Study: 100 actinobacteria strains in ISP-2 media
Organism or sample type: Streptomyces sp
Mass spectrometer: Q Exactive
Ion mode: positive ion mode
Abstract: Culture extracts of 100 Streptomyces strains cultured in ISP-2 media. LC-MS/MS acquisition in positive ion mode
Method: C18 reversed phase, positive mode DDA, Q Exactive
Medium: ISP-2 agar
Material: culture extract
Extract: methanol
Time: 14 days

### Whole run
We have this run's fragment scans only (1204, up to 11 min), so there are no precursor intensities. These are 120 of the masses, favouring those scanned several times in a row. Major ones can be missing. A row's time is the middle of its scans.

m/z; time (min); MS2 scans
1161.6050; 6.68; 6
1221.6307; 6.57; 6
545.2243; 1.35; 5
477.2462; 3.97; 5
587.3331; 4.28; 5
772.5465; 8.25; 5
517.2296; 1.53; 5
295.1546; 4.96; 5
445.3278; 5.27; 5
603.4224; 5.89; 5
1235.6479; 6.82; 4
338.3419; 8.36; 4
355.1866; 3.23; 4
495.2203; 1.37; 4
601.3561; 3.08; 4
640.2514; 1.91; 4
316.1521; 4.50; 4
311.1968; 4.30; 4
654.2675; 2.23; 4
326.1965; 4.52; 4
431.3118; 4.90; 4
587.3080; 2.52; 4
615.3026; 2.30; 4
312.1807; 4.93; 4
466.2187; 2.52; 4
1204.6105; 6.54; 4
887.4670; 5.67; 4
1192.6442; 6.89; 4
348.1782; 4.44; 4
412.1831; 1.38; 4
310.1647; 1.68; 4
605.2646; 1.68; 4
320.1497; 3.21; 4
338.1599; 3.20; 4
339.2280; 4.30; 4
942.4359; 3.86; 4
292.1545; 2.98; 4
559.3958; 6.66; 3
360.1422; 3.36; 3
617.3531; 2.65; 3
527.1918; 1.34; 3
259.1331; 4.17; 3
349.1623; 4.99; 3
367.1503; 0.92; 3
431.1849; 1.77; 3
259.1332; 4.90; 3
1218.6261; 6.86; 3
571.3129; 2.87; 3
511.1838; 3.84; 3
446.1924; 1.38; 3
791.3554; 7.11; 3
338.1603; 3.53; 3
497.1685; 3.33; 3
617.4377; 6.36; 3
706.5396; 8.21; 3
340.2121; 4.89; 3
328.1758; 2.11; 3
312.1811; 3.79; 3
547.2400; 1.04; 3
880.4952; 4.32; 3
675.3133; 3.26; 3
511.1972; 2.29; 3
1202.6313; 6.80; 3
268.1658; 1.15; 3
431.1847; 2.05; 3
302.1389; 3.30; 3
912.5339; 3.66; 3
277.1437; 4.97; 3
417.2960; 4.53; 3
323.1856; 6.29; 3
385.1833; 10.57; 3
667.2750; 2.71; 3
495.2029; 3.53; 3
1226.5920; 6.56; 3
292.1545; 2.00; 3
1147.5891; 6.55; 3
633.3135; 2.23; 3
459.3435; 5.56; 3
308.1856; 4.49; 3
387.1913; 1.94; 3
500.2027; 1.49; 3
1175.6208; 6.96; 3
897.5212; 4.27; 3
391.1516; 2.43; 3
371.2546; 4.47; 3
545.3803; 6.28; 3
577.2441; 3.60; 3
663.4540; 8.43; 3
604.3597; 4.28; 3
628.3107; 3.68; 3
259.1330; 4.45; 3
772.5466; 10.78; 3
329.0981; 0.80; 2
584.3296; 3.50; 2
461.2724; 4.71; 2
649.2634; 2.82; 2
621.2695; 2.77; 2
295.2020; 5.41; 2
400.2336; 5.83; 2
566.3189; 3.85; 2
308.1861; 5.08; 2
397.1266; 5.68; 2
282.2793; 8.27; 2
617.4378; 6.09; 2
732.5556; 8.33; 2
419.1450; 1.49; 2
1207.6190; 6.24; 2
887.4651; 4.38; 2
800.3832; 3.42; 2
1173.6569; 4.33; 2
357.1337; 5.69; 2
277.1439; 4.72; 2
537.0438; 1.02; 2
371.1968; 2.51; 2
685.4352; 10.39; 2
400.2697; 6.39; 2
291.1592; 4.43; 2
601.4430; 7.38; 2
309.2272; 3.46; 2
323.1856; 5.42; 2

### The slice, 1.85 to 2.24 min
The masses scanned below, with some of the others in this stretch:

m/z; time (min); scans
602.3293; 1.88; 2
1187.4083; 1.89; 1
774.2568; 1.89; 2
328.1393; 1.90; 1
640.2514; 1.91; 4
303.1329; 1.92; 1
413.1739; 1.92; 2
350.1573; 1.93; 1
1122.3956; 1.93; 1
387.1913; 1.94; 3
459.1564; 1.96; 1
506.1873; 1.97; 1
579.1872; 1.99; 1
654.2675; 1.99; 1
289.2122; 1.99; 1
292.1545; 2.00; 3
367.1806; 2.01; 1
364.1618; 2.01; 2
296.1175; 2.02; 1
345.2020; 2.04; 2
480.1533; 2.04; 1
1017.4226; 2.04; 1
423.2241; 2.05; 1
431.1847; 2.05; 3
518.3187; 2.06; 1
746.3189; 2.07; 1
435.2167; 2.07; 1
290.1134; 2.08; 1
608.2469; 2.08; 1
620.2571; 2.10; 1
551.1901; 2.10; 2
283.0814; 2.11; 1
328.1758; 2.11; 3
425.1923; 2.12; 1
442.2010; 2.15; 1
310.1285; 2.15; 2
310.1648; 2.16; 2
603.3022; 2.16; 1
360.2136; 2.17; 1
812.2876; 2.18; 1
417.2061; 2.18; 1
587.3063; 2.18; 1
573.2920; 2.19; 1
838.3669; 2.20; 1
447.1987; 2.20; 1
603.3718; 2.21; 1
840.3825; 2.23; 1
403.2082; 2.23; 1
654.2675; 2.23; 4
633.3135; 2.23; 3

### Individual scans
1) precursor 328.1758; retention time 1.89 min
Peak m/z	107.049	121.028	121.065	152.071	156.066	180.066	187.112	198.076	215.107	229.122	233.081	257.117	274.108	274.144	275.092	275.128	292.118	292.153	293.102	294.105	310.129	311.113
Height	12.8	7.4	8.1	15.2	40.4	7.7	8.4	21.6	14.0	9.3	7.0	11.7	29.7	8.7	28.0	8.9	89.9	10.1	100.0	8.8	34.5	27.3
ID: Ion formula probably C16H26NO6+. Much of the strong signal is not assigned to this ion.

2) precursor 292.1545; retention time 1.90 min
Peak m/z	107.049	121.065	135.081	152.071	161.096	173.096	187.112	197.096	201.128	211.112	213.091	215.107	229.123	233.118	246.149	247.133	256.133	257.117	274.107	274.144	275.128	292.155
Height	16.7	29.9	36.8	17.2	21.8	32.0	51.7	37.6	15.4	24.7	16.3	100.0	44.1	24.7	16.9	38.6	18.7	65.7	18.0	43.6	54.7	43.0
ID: Composition C16H22NO4+; not identified further. (p = 1.00).
Assigned peaks: 107.049 C7H7O+ | 121.065 C8H9O+ | 135.081 C9H11O+ | 152.071 C8H10NO2+ | 161.096 C11H13O+ | 173.096 C12H13O+ | 187.112 C13H15O+ | 197.096 C14H13O+ | 201.128 C14H17O+ | 211.112 C15H15O+ | 213.091 C14H13O2+ | 215.107 C14H15O2+ | 229.123 C15H17O2+ | 233.118 C14H17O3+ | 246.149 C15H20NO2+ | 247.133 C15H19O3+ | 256.133 C16H18NO2+ | 257.117 C16H17O3+ | 274.144 C16H20NO3+ | 275.128 C16H19O4+ | 292.155 C16H22NO4+ precursor

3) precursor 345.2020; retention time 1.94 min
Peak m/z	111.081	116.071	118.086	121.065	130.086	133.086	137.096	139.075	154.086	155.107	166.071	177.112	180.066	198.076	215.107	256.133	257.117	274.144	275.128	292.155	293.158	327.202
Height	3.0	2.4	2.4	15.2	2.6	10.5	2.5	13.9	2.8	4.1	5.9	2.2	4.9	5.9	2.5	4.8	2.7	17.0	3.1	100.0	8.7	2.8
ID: Ion formula probably C16H29N2O6+. (p = 0.80).
Assigned peaks: 121.065 C8H9O+ | 133.086 C6H13O3+ | 139.075 C8H11O2+ | 155.107 C9H15O2+ | 166.071 C5H12NO5+ | 180.066 C9H10NO3+ | 198.076 C9H12NO4+ | 256.133 C16H18NO2+ | 274.144 C16H20NO3+ | 292.155 C16H22NO4+

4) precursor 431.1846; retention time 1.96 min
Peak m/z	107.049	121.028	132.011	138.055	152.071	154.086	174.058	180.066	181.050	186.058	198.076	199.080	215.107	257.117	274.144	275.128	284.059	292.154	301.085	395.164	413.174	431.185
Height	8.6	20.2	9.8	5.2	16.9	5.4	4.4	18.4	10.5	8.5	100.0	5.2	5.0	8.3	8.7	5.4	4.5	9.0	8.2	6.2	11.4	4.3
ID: Probably not a sample metabolite as such: calcium adduct ion, CaC18H34N3O4Cl+. (p = 0.57)

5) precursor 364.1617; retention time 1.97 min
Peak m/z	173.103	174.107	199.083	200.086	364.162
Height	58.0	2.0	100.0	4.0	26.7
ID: C16H22N5O5+; most likely C16H21N5O5 as [M+H]+. No structure assigned. (p = 0.88). Likely class: Carboxylic acids and derivatives.
Assigned peaks: 173.103 C6H13N4O2+ | 199.083 C7H11N4O3+ | 364.162 C16H22N5O5+ precursor

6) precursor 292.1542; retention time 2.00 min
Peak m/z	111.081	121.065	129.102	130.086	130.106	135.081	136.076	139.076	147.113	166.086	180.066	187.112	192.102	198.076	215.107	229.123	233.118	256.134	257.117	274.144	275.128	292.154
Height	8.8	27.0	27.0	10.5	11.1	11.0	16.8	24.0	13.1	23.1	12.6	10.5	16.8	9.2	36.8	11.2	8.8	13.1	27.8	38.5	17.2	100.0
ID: Composition C16H22NO4+; not identified further. (p = 0.99).
Assigned peaks: 111.081 C7H11O+ | 121.065 C8H9O+ | 130.086 C6H12NO2+ | 135.081 C9H11O+ | 136.076 C8H10NO+ | 139.076 C8H11O2+ | 166.086 C9H12NO2+ | 180.066 C9H10NO3+ | 187.112 C13H15O+ | 192.102 C11H14NO2+ | 198.076 C9H12NO4+ | 215.107 C14H15O2+ | 229.123 C15H17O2+ | 233.118 C14H17O3+ | 256.134 C16H18NO2+ | 257.117 C16H17O3+ | 274.144 C16H20NO3+ | 275.128 C16H19O4+ | 292.154 C16H22NO4+ precursor

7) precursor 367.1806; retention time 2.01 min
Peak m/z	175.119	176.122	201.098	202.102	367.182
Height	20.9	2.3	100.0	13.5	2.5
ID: Ion formula probably C16H24N5O5+. What was isolated is the M+1 isotope of that ion. (p = 0.59)

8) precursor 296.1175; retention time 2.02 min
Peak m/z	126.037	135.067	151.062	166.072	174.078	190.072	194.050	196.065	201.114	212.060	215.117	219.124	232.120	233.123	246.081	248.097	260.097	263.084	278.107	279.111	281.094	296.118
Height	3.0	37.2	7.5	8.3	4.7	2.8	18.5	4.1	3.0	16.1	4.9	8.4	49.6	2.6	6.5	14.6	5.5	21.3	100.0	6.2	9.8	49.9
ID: C12H18N5O2S+; most likely C12H17N5O2S as [M+H]+. No structure assigned. (p = 0.81).
Assigned peaks: 135.067 C6H7N4+ | 151.062 C6H7N4O+ | 166.072 C6H8N5O+ | 174.078 C8H8N5+ | 194.050 C7H8N5S+ | 196.065 C7H10N5S+ | 212.060 C7H10N5OS+ | 219.124 C11H15N4O+ | 232.120 C11H14N5O+ | 246.081 C11H12N5S+ | 248.097 C11H14N5S+ | 260.097 C12H14N5S+ | 263.084 C11H13N5OS+• | 278.107 C12H16N5OS+ | 296.118 C12H18N5O2S+ precursor

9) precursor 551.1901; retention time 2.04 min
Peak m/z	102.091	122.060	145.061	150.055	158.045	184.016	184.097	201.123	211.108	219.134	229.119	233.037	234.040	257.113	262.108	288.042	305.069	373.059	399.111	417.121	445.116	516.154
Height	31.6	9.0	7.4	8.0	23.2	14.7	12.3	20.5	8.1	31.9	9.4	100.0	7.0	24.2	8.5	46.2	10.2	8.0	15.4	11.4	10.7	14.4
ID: Tentative formulas, best first: C22H35N2O12S+, score 0.45. Mass differences fit H2O + NH3 to 516.154. Fragments with one fitting formula: 145.061 C5H9N2O3+.

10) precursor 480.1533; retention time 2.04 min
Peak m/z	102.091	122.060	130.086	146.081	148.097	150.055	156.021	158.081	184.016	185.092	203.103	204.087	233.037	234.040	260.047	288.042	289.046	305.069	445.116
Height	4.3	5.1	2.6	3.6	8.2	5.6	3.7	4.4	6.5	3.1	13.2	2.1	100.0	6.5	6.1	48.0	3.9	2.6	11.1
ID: Mass differences fit H2O + NH3 to 445.116. Fragments with one fitting formula: 148.097 C6H14NO3+.

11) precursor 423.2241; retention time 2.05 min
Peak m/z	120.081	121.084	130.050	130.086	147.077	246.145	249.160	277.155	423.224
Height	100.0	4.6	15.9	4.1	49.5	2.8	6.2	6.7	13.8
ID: C20H31N4O6+; most likely C20H30N4O6 as [M+H]+. No structure assigned. (p = 1.00).
Assigned peaks: 120.081 C8H10N+ | 130.050 C5H8NO3+ | 130.086 C6H12NO2+ | 147.077 C5H11N2O3+ | 249.160 C14H21N2O2+ | 277.155 C15H21N2O3+ | 423.224 C20H31N4O6+ precursor

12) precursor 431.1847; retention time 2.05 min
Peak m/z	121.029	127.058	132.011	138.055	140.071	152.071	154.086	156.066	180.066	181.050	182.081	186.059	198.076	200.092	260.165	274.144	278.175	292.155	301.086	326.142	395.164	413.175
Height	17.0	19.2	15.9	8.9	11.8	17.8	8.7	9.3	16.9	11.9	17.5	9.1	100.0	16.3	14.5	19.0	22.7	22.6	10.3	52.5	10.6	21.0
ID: Probably not a sample metabolite as such: calcium adduct ion, CaC18H34N3O4Cl+. (p = 0.57)

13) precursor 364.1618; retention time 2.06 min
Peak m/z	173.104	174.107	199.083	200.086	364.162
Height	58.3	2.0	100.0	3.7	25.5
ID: C16H22N5O5+; most likely C16H21N5O5 as [M+H]+. No structure assigned. (p = 0.88). Likely class: Carboxylic acids and derivatives.
Assigned peaks: 173.104 C6H13N4O2+ | 199.083 C7H11N4O3+ | 364.162 C16H22N5O5+ precursor

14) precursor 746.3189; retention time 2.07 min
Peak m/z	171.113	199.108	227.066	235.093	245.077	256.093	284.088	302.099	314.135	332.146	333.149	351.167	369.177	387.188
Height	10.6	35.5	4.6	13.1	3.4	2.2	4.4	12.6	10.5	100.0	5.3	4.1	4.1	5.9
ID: Tentative formulas, best first: C29H52N3O19+, score 0.15.

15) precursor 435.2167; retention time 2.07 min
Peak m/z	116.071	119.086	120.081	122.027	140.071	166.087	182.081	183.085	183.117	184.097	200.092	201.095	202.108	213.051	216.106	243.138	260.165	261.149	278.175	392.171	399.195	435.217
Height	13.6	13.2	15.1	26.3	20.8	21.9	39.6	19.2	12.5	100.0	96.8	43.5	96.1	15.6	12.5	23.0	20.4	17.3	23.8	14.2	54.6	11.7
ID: Tentative formulas, best first: C19H35N2O7S+, score 0.24. Mass differences fit 2 H2O to 399.195. Fragments with one fitting formula: 120.081 C8H10N+, 119.086 C9H11+, 116.071 C5H10NO2+. Possible markers: 120.081 (phenylalanine immonium).

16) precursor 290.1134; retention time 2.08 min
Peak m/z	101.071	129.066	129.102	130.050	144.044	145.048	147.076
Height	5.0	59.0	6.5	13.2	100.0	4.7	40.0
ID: C14H16N3O4+; most likely C14H15N3O4 as [M+H]+. No structure assigned. (p = 0.99). Likely class: Carboxylic acids and derivatives.
Assigned peaks: 101.071 C4H9N2O+ | 129.066 C5H9N2O2+ | 130.050 C5H8NO3+ | 144.044 C9H6NO+ | 147.076 C5H11N2O3+
Structure candidates for C14H15N3O4 [M+H]+, most likely first: 5-amino-2-(1H-indole-3-carbonylamino)-5-oxopentanoic acid, NC(=O)CCC(NC(=O)c1c[nH]c2ccccc12)C(=O)O (in silico) (0.15) | not listed (0.85)

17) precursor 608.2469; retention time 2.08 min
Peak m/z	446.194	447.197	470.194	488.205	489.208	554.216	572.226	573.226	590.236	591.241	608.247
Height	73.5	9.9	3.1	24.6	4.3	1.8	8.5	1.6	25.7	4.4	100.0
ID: Tentative formulas, best first: C28H38N3O12+, score 0.11. Mass differences fit H2O to 590.236, 2 H2O to 572.226, C6H10O5 to 446.194.

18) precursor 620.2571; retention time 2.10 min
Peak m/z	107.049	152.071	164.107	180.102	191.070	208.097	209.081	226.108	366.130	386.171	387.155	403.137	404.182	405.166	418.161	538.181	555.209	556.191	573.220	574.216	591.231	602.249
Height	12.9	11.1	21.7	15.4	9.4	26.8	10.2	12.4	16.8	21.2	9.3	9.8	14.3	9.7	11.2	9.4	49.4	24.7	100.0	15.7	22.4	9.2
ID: Mass differences fit C2H6O to 574.216. Fragments with one fitting formula: 152.071 C8H10NO2+, 107.049 C7H7O+.

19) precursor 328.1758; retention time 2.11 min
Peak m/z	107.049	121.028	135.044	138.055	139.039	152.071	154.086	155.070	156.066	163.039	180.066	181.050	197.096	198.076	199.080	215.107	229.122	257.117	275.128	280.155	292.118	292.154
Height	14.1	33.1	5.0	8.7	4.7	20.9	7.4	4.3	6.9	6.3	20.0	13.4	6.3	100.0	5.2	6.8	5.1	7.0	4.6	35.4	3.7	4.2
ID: Ion formula probably C16H26NO6+. (p = 0.51).
Assigned peaks: 107.049 C7H7O+ | 121.028 C7H5O2+ | 135.044 C8H7O2+ | 138.055 C7H8NO2+ | 139.039 C7H7O3+ | 152.071 C8H10NO2+ | 154.086 C8H12NO2+ | 155.070 C8H11O3+ | 156.066 C7H10NO3+ | 163.039 C9H7O3+ | 180.066 C9H10NO3+ | 181.050 C9H9O4+ | 197.096 C14H13O+ | 198.076 C9H12NO4+ | 215.107 C14H15O2+ | 229.122 C15H17O2+ | 257.117 C16H17O3+ | 275.128 C16H19O4+ | 280.155 C15H22NO4+ | 292.154 C16H22NO4+

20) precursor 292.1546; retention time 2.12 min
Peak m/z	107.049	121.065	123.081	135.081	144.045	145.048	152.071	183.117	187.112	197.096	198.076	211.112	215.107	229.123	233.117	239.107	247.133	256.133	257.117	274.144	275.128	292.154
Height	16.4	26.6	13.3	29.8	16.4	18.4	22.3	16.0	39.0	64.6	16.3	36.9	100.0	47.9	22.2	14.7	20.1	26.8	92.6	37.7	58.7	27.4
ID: Composition C16H22NO4+; not identified further. (p = 1.00).
Assigned peaks: 107.049 C7H7O+ | 121.065 C8H9O+ | 123.081 C8H11O+ | 135.081 C9H11O+ | 144.045 C9H6NO+ | 152.071 C8H10NO2+ | 183.117 C14H15+ | 187.112 C13H15O+ | 197.096 C14H13O+ | 198.076 C9H12NO4+ | 211.112 C15H15O+ | 215.107 C14H15O2+ | 229.123 C15H17O2+ | 233.117 C14H17O3+ | 239.107 C16H15O2+ | 247.133 C15H19O3+ | 256.133 C16H18NO2+ | 257.117 C16H17O3+ | 274.144 C16H20NO3+ | 275.128 C16H19O4+ | 292.154 C16H22NO4+ precursor

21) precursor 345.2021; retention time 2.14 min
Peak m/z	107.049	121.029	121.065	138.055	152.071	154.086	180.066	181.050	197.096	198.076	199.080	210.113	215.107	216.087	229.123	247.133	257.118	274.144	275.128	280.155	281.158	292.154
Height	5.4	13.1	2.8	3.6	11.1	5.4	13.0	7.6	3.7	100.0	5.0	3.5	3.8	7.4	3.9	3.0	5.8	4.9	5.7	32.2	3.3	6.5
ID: C16H29N2O6+; most likely C16H25NO6 as [M+NH4]+. No structure assigned. (p = 0.83).
Assigned peaks: 107.049 C7H7O+ | 121.029 C7H5O2+ | 152.071 C8H10NO2+ | 154.086 C8H12NO2+ | 180.066 C9H10NO3+ | 181.050 C9H9O4+ | 198.076 C9H12NO4+ | 216.087 C9H14NO5+ | 274.144 C16H20NO3+ | 280.155 C15H22NO4+ | 292.154 C16H22NO4+

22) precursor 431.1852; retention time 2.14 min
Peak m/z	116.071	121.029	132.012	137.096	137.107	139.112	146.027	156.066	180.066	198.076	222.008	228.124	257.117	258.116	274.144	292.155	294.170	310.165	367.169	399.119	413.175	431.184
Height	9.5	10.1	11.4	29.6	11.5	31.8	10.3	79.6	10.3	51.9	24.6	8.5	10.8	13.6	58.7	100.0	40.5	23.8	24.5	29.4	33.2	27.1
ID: Tentative formulas, best first: C19H31N2O7S+, score 0.51. If right, neutral C19H30N2O7S, [M+H]+. Under C19H31N2O7S+: fragment formulas: 413.175 C19H29N2O6S+, 367.169 C18H27N2O4S+, 310.165 C16H24NO5+, 294.170 C16H24NO4+, 292.155 C16H22NO4+, 274.144 C16H20NO3+, 258.116 C12H20NO3S+, 228.124 C11H18NO4+, 222.008 C6H8NO6S+, 198.076 C9H12NO4+, 180.066 C9H10NO3+, 156.066 C7H10NO3+, 146.027 C5H8NO2S+, 139.112 C9H15O+, 137.107 C8H13N2+, 137.096 C9H13O+, 132.012 C4H6NO2S+, 121.029 C7H5O2+, 116.071 C5H10NO2+. Mass differences fit H2O to 413.175, CH2O2 + H2O to 367.169.

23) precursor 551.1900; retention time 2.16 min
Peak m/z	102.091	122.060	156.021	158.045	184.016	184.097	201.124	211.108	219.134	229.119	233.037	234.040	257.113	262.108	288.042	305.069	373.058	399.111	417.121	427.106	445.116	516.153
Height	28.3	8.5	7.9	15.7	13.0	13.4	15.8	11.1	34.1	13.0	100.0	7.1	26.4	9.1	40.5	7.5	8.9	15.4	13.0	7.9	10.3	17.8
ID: Tentative formulas, best first: C22H35N2O12S+, score 0.43. Mass differences fit H2O + NH3 to 516.153. Fragments with one fitting formula: 122.060 C7H8NO+, 102.091 C5H12NO+.

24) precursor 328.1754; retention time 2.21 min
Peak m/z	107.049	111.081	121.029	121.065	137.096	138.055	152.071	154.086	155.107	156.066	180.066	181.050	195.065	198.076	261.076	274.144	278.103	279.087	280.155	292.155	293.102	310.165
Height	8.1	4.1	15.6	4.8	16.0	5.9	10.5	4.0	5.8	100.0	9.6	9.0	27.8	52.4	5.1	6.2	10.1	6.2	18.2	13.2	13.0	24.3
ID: Composition C16H26NO6+; not identified further. (p = 0.98).
Assigned peaks: 107.049 C7H7O+ | 111.081 C7H11O+ | 121.029 C7H5O2+ | 121.065 C8H9O+ | 137.096 C9H13O+ | 138.055 C7H8NO2+ | 152.071 C8H10NO2+ | 154.086 C8H12NO2+ | 155.107 C9H15O2+ | 156.066 C7H10NO3+ | 180.066 C9H10NO3+ | 181.050 C9H9O4+ | 195.065 C10H11O4+ | 198.076 C9H12NO4+ | 274.144 C16H20NO3+ | 280.155 C15H22NO4+ | 292.155 C16H22NO4+ | 310.165 C16H24NO5+

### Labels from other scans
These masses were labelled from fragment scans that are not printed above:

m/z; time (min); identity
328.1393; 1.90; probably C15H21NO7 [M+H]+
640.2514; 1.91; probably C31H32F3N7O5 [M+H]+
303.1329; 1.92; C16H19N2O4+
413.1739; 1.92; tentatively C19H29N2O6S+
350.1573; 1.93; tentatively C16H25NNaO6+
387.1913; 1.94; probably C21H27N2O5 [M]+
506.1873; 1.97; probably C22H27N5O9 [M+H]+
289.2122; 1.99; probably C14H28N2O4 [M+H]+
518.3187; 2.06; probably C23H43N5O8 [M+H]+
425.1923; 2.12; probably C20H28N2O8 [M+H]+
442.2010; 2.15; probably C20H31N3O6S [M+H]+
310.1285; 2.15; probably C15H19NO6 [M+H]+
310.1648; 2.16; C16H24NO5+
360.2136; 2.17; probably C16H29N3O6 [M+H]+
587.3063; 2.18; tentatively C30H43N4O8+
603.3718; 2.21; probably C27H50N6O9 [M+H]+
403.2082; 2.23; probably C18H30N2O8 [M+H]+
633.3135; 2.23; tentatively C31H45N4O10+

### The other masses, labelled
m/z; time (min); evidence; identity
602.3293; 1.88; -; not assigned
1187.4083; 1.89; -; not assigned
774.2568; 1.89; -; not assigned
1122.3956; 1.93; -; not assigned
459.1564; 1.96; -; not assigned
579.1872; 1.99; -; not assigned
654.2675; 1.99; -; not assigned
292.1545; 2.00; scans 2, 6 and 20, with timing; probably [M+H-2H2O]+ of the molecule that gives 345.2020 (C16H25NO6)
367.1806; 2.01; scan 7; perhaps an isotope peak of C16H24N5O5+
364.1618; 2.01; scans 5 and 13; probably C16H21N5O5 [M+H]+
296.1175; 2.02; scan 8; probably C12H17N5O2S [M+H]+
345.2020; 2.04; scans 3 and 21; probably C16H25NO6 [M+NH4]+
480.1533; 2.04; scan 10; not assigned
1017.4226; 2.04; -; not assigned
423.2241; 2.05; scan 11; probably C20H30N4O6 [M+H]+
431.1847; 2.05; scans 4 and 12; probably a calcium adduct ion
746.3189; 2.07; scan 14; not assigned
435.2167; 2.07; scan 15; not assigned
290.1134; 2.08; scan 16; probably C14H15N3O4 [M+H]+
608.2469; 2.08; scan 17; not assigned
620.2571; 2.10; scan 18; not assigned
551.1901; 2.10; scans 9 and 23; not assigned
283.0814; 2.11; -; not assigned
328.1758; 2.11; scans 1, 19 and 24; tentatively C16H26NO6+ (the spectrum may be mixed)
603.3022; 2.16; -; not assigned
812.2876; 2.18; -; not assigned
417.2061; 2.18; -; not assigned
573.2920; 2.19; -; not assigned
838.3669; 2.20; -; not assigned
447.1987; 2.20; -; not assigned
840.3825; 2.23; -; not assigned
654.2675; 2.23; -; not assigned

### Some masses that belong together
- At 2.04 min, 2 masses probably come from one molecule, C16H25NO6: 345.2020 [M+NH4]+ and 292.1545 [M+H-2H2O]+.